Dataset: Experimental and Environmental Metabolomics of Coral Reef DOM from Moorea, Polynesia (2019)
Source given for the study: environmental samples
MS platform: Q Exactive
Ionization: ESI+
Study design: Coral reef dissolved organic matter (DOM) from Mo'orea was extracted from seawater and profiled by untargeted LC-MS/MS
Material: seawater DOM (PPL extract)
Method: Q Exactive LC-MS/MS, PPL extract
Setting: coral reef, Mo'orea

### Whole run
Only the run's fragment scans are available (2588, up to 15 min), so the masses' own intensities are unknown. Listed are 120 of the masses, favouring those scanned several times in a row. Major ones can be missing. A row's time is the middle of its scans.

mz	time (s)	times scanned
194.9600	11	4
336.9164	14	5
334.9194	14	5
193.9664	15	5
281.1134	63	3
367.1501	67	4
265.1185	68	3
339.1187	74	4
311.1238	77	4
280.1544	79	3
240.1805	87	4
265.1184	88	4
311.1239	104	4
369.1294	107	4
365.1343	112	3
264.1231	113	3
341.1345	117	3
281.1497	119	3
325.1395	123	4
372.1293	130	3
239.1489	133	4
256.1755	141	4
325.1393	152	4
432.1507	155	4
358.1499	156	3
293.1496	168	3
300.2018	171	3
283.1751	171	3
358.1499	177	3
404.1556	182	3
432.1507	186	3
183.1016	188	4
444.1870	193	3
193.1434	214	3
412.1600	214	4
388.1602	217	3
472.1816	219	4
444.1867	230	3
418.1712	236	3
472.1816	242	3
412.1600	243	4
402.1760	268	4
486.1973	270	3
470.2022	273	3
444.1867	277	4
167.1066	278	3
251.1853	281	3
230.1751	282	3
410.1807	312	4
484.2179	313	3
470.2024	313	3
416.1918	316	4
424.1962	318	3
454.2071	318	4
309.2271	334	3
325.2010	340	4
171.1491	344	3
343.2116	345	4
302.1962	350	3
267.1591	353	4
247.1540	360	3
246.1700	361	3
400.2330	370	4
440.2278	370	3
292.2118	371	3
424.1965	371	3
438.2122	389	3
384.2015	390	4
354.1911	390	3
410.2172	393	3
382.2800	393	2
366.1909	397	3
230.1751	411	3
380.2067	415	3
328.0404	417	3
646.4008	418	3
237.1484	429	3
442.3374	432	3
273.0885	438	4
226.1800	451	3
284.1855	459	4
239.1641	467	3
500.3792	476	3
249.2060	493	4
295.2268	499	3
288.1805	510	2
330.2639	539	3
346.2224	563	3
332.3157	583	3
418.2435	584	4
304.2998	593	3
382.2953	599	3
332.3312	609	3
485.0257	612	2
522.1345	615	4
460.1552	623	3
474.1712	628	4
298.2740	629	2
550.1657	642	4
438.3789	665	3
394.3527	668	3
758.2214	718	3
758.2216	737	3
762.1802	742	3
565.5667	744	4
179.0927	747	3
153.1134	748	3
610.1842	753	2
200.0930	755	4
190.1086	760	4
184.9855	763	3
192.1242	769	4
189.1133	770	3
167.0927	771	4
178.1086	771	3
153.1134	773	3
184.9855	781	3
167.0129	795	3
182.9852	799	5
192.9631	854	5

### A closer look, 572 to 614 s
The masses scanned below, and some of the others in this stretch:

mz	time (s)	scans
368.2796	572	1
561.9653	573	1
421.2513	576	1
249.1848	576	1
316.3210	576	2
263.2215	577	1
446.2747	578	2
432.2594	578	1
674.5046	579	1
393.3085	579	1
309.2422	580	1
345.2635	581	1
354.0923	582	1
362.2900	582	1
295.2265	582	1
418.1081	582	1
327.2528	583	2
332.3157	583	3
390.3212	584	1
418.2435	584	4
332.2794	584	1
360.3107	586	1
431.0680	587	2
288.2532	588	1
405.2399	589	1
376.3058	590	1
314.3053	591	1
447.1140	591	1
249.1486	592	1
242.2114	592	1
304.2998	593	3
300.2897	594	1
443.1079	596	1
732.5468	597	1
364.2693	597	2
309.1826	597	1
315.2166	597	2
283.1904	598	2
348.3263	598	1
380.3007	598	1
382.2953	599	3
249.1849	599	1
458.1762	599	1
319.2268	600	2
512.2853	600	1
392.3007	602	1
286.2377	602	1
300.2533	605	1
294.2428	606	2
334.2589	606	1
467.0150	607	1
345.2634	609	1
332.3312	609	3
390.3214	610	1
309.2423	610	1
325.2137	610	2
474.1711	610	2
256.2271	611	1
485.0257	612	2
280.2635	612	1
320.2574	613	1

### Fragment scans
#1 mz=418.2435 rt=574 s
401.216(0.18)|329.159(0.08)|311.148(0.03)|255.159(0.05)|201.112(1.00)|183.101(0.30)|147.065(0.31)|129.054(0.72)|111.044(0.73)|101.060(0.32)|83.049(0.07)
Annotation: [M+NH4]+ of C20H32O8. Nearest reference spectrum (AA-BD)2 cylic, O=C1CCCCC(=O)OCCCCOC(=O)CCCCC(=O)OCCCCO1; the fit is partial, so an isomer is as likely.
Peaks:
- m/z 401.216 C20H33O8+ (NH3 lost)
- m/z 255.159 C14H23O4+
- m/z 201.112 C10H17O4+
- m/z 183.101 C10H15O3+
- m/z 147.065 C6H11O4+
- m/z 129.054 C6H9O3+
- m/z 111.044 C6H7O2+
- m/z 101.060 C5H9O2+
- m/z 83.049 C5H7O+

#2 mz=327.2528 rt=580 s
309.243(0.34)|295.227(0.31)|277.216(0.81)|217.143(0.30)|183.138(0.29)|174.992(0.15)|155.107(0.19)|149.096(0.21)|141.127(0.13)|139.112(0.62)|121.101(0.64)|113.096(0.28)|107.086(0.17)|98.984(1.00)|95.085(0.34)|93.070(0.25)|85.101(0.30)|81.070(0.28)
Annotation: Ion C19H35O4+, likely [M+H]+ of C19H34O4; structure open. Estimated probability 0.89.
Peaks:
- m/z 309.243 C19H33O3+ (H2O lost)
- m/z 295.227 C18H31O3+ (CH4O lost)
- m/z 277.216 C18H29O2+
- m/z 217.143 C11H21O4+
- m/z 183.138 C11H19O2+
- m/z 155.107 C9H15O2+
- m/z 149.096 C10H13O+
- m/z 141.127 C9H17O+
- m/z 139.112 C9H15O+
- m/z 121.101 C9H13+
- m/z 113.096 C7H13O+
- m/z 107.086 C8H11+
- m/z 95.085 C7H11+
- m/z 93.070 C7H9+
- m/z 85.101 C6H13+
- m/z 81.070 C6H9+

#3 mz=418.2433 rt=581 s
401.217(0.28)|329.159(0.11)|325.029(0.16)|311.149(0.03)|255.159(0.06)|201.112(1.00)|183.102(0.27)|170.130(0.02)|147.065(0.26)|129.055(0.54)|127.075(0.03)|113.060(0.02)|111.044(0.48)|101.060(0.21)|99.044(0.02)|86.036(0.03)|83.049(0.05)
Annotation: C20H32O8, [M+NH4]+: (AA-BD)2 cylic or an isomer (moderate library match). C1(=O)CCCCC(=O)OCCCCOC(=O)CCCCC(=O)OCCCCO1.
Peaks:
- m/z 401.217 C20H33O8+ (NH3 lost)
- m/z 255.159 C14H23O4+
- m/z 201.112 C10H17O4+
- m/z 183.102 C10H15O3+
- m/z 147.065 C6H11O4+
- m/z 129.055 C6H9O3+
- m/z 111.044 C6H7O2+
- m/z 101.060 C5H9O2+
- m/z 83.049 C5H7O+

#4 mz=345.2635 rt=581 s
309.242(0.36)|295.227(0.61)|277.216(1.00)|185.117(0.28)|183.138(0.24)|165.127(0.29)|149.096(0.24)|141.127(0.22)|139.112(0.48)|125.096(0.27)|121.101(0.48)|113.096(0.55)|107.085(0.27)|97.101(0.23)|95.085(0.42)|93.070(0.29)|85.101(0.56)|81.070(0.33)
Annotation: Tentatively the lipid FA 18:1;O3 methyl ester (C19H36O5, [M+H]+). Estimated probability 0.54.
Peaks:
- m/z 309.242 C19H33O3+ (2 H2O lost)
- m/z 295.227 C18H31O3+
- m/z 277.216 C18H29O2+
- m/z 185.117 C10H17O3+
- m/z 183.138 C11H19O2+
- m/z 165.127 C11H17O+
- m/z 149.096 C10H13O+
- m/z 141.127 C9H17O+
- m/z 139.112 C9H15O+
- m/z 125.096 C8H13O+
- m/z 121.101 C9H13+
- m/z 113.096 C7H13O+
- m/z 107.085 C8H11+
- m/z 97.101 C7H13+
- m/z 95.085 C7H11+
- m/z 93.070 C7H9+
- m/z 85.101 C6H13+
- m/z 81.070 C6H9+

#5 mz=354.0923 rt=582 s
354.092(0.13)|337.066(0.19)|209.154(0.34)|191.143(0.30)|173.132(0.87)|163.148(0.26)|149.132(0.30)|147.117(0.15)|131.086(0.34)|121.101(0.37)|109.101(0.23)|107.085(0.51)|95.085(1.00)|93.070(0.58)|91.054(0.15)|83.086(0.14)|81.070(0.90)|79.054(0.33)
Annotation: Precursor loses NH3 to 337.066. Fragments with one fitting formula: 149.132 C11H17+, 147.117 C11H15+, 131.086 C10H11+, 121.101 C9H13+, 109.101 C8H13+, 107.085 C8H11+, 95.085 C7H11+, 93.070 C7H9+, 91.054 C7H7+, 83.086 C6H11+, 81.070 C6H9+, 79.054 C6H7+. Commonly read as 91.054 (benzyl or tropylium), though other structures fit. Candidate ion formulas, none certain: C17H21ClNO3S+ 0.42. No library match.

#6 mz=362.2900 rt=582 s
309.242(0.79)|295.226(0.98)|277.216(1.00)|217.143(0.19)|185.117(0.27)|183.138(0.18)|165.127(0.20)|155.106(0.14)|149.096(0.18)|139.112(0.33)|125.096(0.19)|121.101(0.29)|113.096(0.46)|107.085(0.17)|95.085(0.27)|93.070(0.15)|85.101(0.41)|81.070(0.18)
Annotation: Comes out with scan 4, and the two masses fit one molecule, C19H36O5, as [M+H]+ there and [M+NH4]+ here. Tentatively the lipid FA 18:1;O3 methyl ester (C19H36O5, [M+NH4]+). Estimated probability 0.56.
Peaks:
- m/z 309.242 C19H33O3+ (2 H2O + NH3 lost)
- m/z 295.226 C18H31O3+
- m/z 277.216 C18H29O2+
- m/z 217.143 C11H21O4+
- m/z 185.117 C10H17O3+
- m/z 183.138 C11H19O2+
- m/z 165.127 C11H17O+
- m/z 155.106 C9H15O2+
- m/z 149.096 C10H13O+
- m/z 139.112 C9H15O+
- m/z 125.096 C8H13O+
- m/z 121.101 C9H13+
- m/z 113.096 C7H13O+
- m/z 107.085 C8H11+
- m/z 95.085 C7H11+
- m/z 93.070 C7H9+
- m/z 85.101 C6H13+
- m/z 81.070 C6H9+

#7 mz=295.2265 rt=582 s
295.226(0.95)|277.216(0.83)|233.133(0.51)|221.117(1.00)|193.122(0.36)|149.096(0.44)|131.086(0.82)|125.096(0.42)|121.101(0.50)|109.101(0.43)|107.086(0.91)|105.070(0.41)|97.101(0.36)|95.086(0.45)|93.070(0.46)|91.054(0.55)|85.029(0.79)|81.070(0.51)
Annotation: Composition C18H31O3+; not identified further. Estimated probability 1.00.
Peaks:
- m/z 295.226 precursor
- m/z 277.216 C18H29O2+ (H2O lost)
- m/z 193.122 C12H17O2+
- m/z 149.096 C10H13O+
- m/z 131.086 C10H11+
- m/z 125.096 C8H13O+
- m/z 121.101 C9H13+
- m/z 109.101 C8H13+
- m/z 107.086 C8H11+
- m/z 105.070 C8H9+
- m/z 97.101 C7H13+
- m/z 95.086 C7H11+
- m/z 93.070 C7H9+
- m/z 91.054 C7H7+
- m/z 85.029 C4H5O2+
- m/z 81.070 C6H9+

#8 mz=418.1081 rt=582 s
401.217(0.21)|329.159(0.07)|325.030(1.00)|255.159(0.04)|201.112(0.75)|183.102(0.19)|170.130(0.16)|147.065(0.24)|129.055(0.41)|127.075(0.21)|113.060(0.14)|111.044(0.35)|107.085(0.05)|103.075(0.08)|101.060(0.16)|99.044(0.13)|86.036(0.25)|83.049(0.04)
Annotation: Fragments with one fitting formula: 147.065 C6H11O4+, 129.055 C6H9O3+, 127.075 C7H11O2+, 113.060 C6H9O2+, 111.044 C6H7O2+, 107.085 C8H11+, 103.075 C5H11O2+, 101.060 C5H9O2+, 99.044 C5H7O2+. No formula scored well. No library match.

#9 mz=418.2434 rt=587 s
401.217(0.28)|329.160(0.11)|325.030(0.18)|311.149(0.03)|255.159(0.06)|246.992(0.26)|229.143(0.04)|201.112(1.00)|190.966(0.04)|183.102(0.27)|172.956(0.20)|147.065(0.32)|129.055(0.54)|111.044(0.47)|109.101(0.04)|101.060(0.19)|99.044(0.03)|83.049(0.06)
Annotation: Composition C20H36NO8+; not identified further. Estimated probability 1.00.
Peaks:
- m/z 401.217 C20H33O8+ (NH3 lost)
- m/z 329.160 C16H25O7+ (C4H11NO lost)
- m/z 255.159 C14H23O4+
- m/z 201.112 C10H17O4+
- m/z 183.102 C10H15O3+
- m/z 147.065 C6H11O4+
- m/z 129.055 C6H9O3+
- m/z 111.044 C6H7O2+
- m/z 109.101 C8H13+
- m/z 101.060 C5H9O2+
- m/z 83.049 C5H7O+

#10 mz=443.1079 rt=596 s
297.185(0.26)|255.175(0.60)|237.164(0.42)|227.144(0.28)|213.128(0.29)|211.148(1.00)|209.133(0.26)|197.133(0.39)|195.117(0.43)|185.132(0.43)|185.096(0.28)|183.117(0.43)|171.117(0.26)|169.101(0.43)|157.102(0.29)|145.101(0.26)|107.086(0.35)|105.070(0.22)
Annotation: Fragments with one fitting formula: 171.117 C13H15+, 169.101 C13H13+, 157.102 C12H13+, 145.101 C11H13+, 107.086 C8H11+, 105.070 C8H9+. Candidate ion formulas, none certain: C21H24BrN4O2+ 0.28. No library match.

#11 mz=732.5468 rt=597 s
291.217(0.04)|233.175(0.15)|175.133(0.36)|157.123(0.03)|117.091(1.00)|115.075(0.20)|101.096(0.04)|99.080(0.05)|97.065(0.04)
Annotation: Likely PPG (12), CC(O)COC(C)COC(C)COC(C)COC(C)COC(C)COC(C)COC(C)COC(C)COC(C)COC(C)COC(C)CO (C36H74O13, [M+NH4]+). Estimated probability 0.89.
Peaks:
- m/z 233.175 C12H25O4+
- m/z 175.133 C9H19O3+
- m/z 117.091 C6H13O2+
- m/z 115.075 C6H11O2+
- m/z 99.080 C6H11O+
Candidates for C36H74O13 [M+NH4]+, with the chance of each:
- PPG (12), CC(O)COC(C)COC(C)COC(C)COC(C)COC(C)COC(C)COC(C)COC(C)COC(C)COC(C)COC(C)CO: 0.89
- none of these: 0.11

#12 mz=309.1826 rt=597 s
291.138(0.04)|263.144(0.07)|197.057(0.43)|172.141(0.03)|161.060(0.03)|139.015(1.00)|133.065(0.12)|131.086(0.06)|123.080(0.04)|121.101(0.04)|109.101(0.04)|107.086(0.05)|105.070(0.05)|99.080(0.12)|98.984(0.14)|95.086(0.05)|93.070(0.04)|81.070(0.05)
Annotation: Ion formula probably C14H30O5P+. Estimated probability 0.59.
Peaks:
- m/z 197.057 C6H14O5P+
- m/z 139.015 C3H8O4P+
- m/z 133.065 C9H9O+
- m/z 131.086 C10H11+
- m/z 107.086 C8H11+
- m/z 105.070 C8H9+
- m/z 99.080 C6H11O+
- m/z 98.984 H4O4P+
- m/z 95.086 C7H11+
- m/z 81.070 C6H9+

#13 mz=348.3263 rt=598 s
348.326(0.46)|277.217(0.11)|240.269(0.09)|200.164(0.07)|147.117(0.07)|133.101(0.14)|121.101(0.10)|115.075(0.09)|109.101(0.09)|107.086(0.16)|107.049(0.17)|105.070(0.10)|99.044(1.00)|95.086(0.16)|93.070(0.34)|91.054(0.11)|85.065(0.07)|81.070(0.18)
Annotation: Composition C23H42NO+; not identified further. This scan alone may not settle the call. Estimated probability 0.97.
Peaks:
- m/z 348.326 precursor
- m/z 240.269 C16H34N+
- m/z 147.117 C11H15+
- m/z 133.101 C10H13+
- m/z 121.101 C9H13+
- m/z 109.101 C8H13+
- m/z 107.086 C8H11+
- m/z 107.049 C7H7O+
- m/z 105.070 C8H9+
- m/z 95.086 C7H11+
- m/z 93.070 C7H9+
- m/z 91.054 C7H7+
- m/z 85.065 C5H9O+
- m/z 81.070 C6H9+

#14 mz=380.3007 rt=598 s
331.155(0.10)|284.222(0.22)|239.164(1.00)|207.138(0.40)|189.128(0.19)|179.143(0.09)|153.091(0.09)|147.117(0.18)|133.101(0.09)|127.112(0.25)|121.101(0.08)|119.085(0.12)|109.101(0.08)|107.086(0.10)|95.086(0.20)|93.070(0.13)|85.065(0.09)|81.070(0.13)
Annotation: Composition C19H42NO6+; not identified further. This scan alone may not settle the call. Estimated probability 0.95.
Peaks:
- m/z 284.222 C16H30NO3+
- m/z 207.138 C13H19O2+
- m/z 189.128 C13H17O+
- m/z 179.143 C12H19O+
- m/z 153.091 C9H13O2+
- m/z 147.117 C11H15+
- m/z 133.101 C10H13+
- m/z 127.112 C8H15O+
- m/z 121.101 C9H13+
- m/z 119.085 C9H11+
- m/z 109.101 C8H13+
- m/z 107.086 C8H11+
- m/z 95.086 C7H11+
- m/z 93.070 C7H9+
- m/z 85.065 C5H9O+
- m/z 81.070 C6H9+

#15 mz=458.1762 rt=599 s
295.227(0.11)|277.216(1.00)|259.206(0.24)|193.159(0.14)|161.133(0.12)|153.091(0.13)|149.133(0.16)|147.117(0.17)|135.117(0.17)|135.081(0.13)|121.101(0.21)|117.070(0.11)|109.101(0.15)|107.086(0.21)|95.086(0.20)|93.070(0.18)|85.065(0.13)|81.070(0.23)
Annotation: Fragments with one fitting formula: 161.133 C12H17+, 149.133 C11H17+, 147.117 C11H15+, 135.117 C10H15+, 135.081 C9H11O+, 121.101 C9H13+, 117.070 C9H9+, 109.101 C8H13+, 107.086 C8H11+, 95.086 C7H11+, 93.070 C7H9+, 85.065 C5H9O+, 81.070 C6H9+. Candidate ion formulas, none certain: C21H33NO6PS+ 0.09. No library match.

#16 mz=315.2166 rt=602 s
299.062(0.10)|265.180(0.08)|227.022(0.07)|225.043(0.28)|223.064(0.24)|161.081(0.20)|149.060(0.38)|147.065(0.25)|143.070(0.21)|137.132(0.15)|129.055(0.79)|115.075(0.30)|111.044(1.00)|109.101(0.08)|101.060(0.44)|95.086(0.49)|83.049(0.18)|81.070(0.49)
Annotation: Ion C17H31O5+, likely [M+H]+ of C17H30O5; structure open. Estimated probability 0.88.
Peaks:
- m/z 265.180 C16H25O3+
- m/z 161.081 C7H13O4+
- m/z 149.060 C9H9O2+
- m/z 147.065 C6H11O4+
- m/z 143.070 C7H11O3+
- m/z 137.132 C10H17+
- m/z 129.055 C6H9O3+
- m/z 115.075 C6H11O2+
- m/z 111.044 C6H7O2+
- m/z 109.101 C8H13+
- m/z 101.060 C5H9O2+
- m/z 95.086 C7H11+
- m/z 83.049 C5H7O+
- m/z 81.070 C6H9+

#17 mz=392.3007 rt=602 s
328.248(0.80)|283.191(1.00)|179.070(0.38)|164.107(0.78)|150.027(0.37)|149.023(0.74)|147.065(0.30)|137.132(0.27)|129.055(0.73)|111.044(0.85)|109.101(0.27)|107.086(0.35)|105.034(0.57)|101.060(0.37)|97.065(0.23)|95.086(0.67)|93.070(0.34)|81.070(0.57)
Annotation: Ion formula probably C20H42NO6+. This scan alone may not settle the call. Estimated probability 0.88.
Peaks:
- m/z 328.248 C18H34NO4+
- m/z 179.070 C10H11O3+
- m/z 164.107 C10H14NO+
- m/z 147.065 C6H11O4+
- m/z 137.132 C10H17+
- m/z 129.055 C6H9O3+
- m/z 111.044 C6H7O2+
- m/z 109.101 C8H13+
- m/z 107.086 C8H11+
- m/z 105.034 C7H5O+
- m/z 101.060 C5H9O2+
- m/z 97.065 C6H9O+
- m/z 95.086 C7H11+
- m/z 93.070 C7H9+
- m/z 81.070 C6H9+

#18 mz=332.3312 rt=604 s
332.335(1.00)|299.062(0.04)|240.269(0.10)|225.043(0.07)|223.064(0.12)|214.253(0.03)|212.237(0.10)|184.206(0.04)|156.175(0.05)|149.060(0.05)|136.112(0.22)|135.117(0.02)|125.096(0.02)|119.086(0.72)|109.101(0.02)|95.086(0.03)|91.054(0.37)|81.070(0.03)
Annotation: Candidate ion formulas, none certain: C23H42N+ 0.64. Under C23H42N+: fragment formulas: 240.269 C16H34N+, 212.237 C14H30N+, 184.206 C12H26N+, 156.175 C10H22N+, 136.112 C9H14N+, 119.086 C9H11+, 95.086 C7H11+, 91.054 C7H7+. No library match.

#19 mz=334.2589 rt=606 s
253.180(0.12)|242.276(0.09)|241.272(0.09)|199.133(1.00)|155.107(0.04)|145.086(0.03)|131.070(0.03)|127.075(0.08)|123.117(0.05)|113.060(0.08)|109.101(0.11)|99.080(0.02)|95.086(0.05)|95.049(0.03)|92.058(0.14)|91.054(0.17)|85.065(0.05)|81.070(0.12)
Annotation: Ion formula probably C17H36NO5+. This scan alone may not settle the call.

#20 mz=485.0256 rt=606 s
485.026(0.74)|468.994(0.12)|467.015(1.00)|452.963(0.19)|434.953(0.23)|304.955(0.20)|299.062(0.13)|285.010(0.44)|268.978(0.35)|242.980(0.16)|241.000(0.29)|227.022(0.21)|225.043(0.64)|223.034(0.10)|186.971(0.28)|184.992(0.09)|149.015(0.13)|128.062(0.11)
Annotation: Precursor loses H2O to 467.015. No formula scored well. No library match.

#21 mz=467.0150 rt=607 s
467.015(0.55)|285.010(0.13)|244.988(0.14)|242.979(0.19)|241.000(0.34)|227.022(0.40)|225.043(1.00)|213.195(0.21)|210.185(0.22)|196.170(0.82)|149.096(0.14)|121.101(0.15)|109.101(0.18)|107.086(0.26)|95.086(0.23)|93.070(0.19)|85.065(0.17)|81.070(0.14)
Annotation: Fragments with one fitting formula: 149.096 C10H13O+, 121.101 C9H13+, 109.101 C8H13+, 107.086 C8H11+, 95.086 C7H11+, 93.070 C7H9+, 85.065 C5H9O+, 81.070 C6H9+. No formula scored well. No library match.

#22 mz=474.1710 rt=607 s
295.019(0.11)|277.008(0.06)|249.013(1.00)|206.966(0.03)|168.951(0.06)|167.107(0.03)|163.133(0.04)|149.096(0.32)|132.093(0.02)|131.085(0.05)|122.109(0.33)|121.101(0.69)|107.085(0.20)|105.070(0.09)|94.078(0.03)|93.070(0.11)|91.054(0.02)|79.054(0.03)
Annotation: Fragments with one fitting formula: 149.096 C10H13O+, 121.101 C9H13+, 107.085 C8H11+, 105.070 C8H9+, 93.070 C7H9+. No formula scored well. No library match.

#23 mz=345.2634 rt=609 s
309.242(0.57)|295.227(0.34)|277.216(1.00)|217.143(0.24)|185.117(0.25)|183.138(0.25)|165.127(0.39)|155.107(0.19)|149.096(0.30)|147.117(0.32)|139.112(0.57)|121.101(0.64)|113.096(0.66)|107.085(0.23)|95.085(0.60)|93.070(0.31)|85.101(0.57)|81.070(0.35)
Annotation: Tentatively the lipid FA 18:1;O3 methyl ester (C19H36O5, [M+H]+). Estimated probability 0.54.
Peaks:
- m/z 309.242 C19H33O3+ (2 H2O lost)
- m/z 295.227 C18H31O3+
- m/z 277.216 C18H29O2+
- m/z 217.143 C11H21O4+
- m/z 185.117 C10H17O3+
- m/z 183.138 C11H19O2+
- m/z 165.127 C11H17O+
- m/z 155.107 C9H15O2+
- m/z 149.096 C10H13O+
- m/z 147.117 C11H15+
- m/z 139.112 C9H15O+
- m/z 121.101 C9H13+
- m/z 113.096 C7H13O+
- m/z 107.085 C8H11+
- m/z 95.085 C7H11+
- m/z 93.070 C7H9+
- m/z 85.101 C6H13+
- m/z 81.070 C6H9+

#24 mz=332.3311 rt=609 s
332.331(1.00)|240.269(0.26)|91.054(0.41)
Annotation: Benzyl-dimethyl-tetradecylammonium, CCCCCCCCCCCCCC[N+](C)(C)Cc1ccccc1 or a close isomer (C23H42N, [M]+). Estimated probability 0.97. Likely class: Benzene and substituted derivatives.
Peaks:
- m/z 332.331 precursor
- m/z 240.269 C16H34N+ (C7H8 lost)
- m/z 91.054 C7H7+

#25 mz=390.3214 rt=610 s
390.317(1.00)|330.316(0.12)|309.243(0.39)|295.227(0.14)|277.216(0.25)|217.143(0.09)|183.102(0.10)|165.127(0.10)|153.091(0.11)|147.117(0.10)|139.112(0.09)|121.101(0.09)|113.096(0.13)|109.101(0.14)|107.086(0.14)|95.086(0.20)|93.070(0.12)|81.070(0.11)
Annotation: Candidate ion formulas, none certain: C21H44NO5+ 0.82. Under C21H44NO5+: fragments: 309.243 C19H33O3+, 295.227 C18H31O3+, 277.216 C18H29O2+, 217.143 C11H21O4+, 183.102 C10H15O3+, 165.127 C11H17O+, 153.091 C9H13O2+, 147.117 C11H15+, 139.112 C9H15O+, 121.101 C9H13+, 113.096 C7H13O+, 109.101 C8H13+, 107.086 C8H11+, 95.086 C7H11+, 93.070 C7H9+, 81.070 C6H9+. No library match.

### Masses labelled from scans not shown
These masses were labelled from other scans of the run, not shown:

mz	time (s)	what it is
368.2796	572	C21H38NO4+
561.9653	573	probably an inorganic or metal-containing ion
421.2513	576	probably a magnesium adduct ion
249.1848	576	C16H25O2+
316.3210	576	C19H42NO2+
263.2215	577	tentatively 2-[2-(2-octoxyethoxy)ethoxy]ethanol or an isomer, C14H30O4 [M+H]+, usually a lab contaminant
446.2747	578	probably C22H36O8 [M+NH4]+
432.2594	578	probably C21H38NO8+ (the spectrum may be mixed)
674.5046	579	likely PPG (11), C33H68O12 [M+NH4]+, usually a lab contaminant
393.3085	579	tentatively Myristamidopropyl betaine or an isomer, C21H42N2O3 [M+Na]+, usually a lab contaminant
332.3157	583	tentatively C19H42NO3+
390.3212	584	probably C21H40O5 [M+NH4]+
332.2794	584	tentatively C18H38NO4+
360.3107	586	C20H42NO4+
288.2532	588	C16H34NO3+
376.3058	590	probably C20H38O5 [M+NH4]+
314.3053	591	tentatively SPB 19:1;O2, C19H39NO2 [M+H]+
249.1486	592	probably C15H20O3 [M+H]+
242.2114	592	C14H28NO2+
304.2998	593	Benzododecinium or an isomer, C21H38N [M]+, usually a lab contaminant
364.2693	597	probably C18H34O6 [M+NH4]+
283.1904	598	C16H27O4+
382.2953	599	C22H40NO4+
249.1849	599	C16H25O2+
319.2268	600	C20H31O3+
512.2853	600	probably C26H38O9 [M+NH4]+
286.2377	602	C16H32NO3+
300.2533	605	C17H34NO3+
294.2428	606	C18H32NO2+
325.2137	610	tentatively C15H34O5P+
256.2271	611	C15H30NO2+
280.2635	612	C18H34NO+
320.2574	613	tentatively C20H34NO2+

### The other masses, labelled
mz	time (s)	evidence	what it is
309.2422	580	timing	probably [M+H-2H2O]+ of the molecule that gives 345.2635 (tentatively FA 18:1;O3 methyl ester)
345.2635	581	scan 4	tentatively FA 18:1;O3 methyl ester, C19H36O5 [M+H]+
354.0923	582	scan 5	no label
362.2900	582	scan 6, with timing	probably [M+NH4]+ of the molecule that gives 345.2635 (tentatively FA 18:1;O3 methyl ester)
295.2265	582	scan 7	C18H31O3+
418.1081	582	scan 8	no label
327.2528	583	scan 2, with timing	probably [M+H-H2O]+ of the molecule that gives 345.2635 (tentatively FA 18:1;O3 methyl ester)
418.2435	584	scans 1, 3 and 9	tentatively (AA-BD)2 cylic or an isomer, C20H32O8 [M+NH4]+, usually a lab contaminant
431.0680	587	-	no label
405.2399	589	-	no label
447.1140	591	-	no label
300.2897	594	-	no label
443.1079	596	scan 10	no label
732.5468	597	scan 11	likely PPG (12), C36H74O13 [M+NH4]+, usually a lab contaminant
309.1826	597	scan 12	tentatively C14H30O5P+
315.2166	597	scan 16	probably C17H30O5 [M+H]+
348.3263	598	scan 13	probably C23H42NO+
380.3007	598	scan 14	probably C19H42NO6+
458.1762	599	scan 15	no label
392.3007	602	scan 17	tentatively C20H42NO6+
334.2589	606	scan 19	tentatively C17H36NO5+
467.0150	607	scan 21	no label
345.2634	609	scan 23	tentatively FA 18:1;O3 methyl ester, C19H36O5 [M+H]+
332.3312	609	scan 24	Benzyl-dimethyl-tetradecylammonium or an isomer, C23H42N [M]+, usually a lab contaminant
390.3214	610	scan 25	no label
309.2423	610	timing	probably [M+H-2H2O]+ of the molecule that gives 345.2634 (tentatively FA 18:1;O3 methyl ester)
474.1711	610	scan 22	no label
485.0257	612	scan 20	no label

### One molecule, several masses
- At 581 s, 4 masses probably come from one molecule, tentatively FA 18:1;O3 methyl ester (C19H36O5): 345.2635 [M+H]+, 362.2900 [M+NH4]+, 327.2528 [M+H-H2O]+ and 309.2422 [M+H-2H2O]+.
- At 609 s, 2 masses probably come from one molecule, tentatively FA 18:1;O3 methyl ester (C19H36O5): 345.2634 [M+H]+ and 309.2423 [M+H-2H2O]+.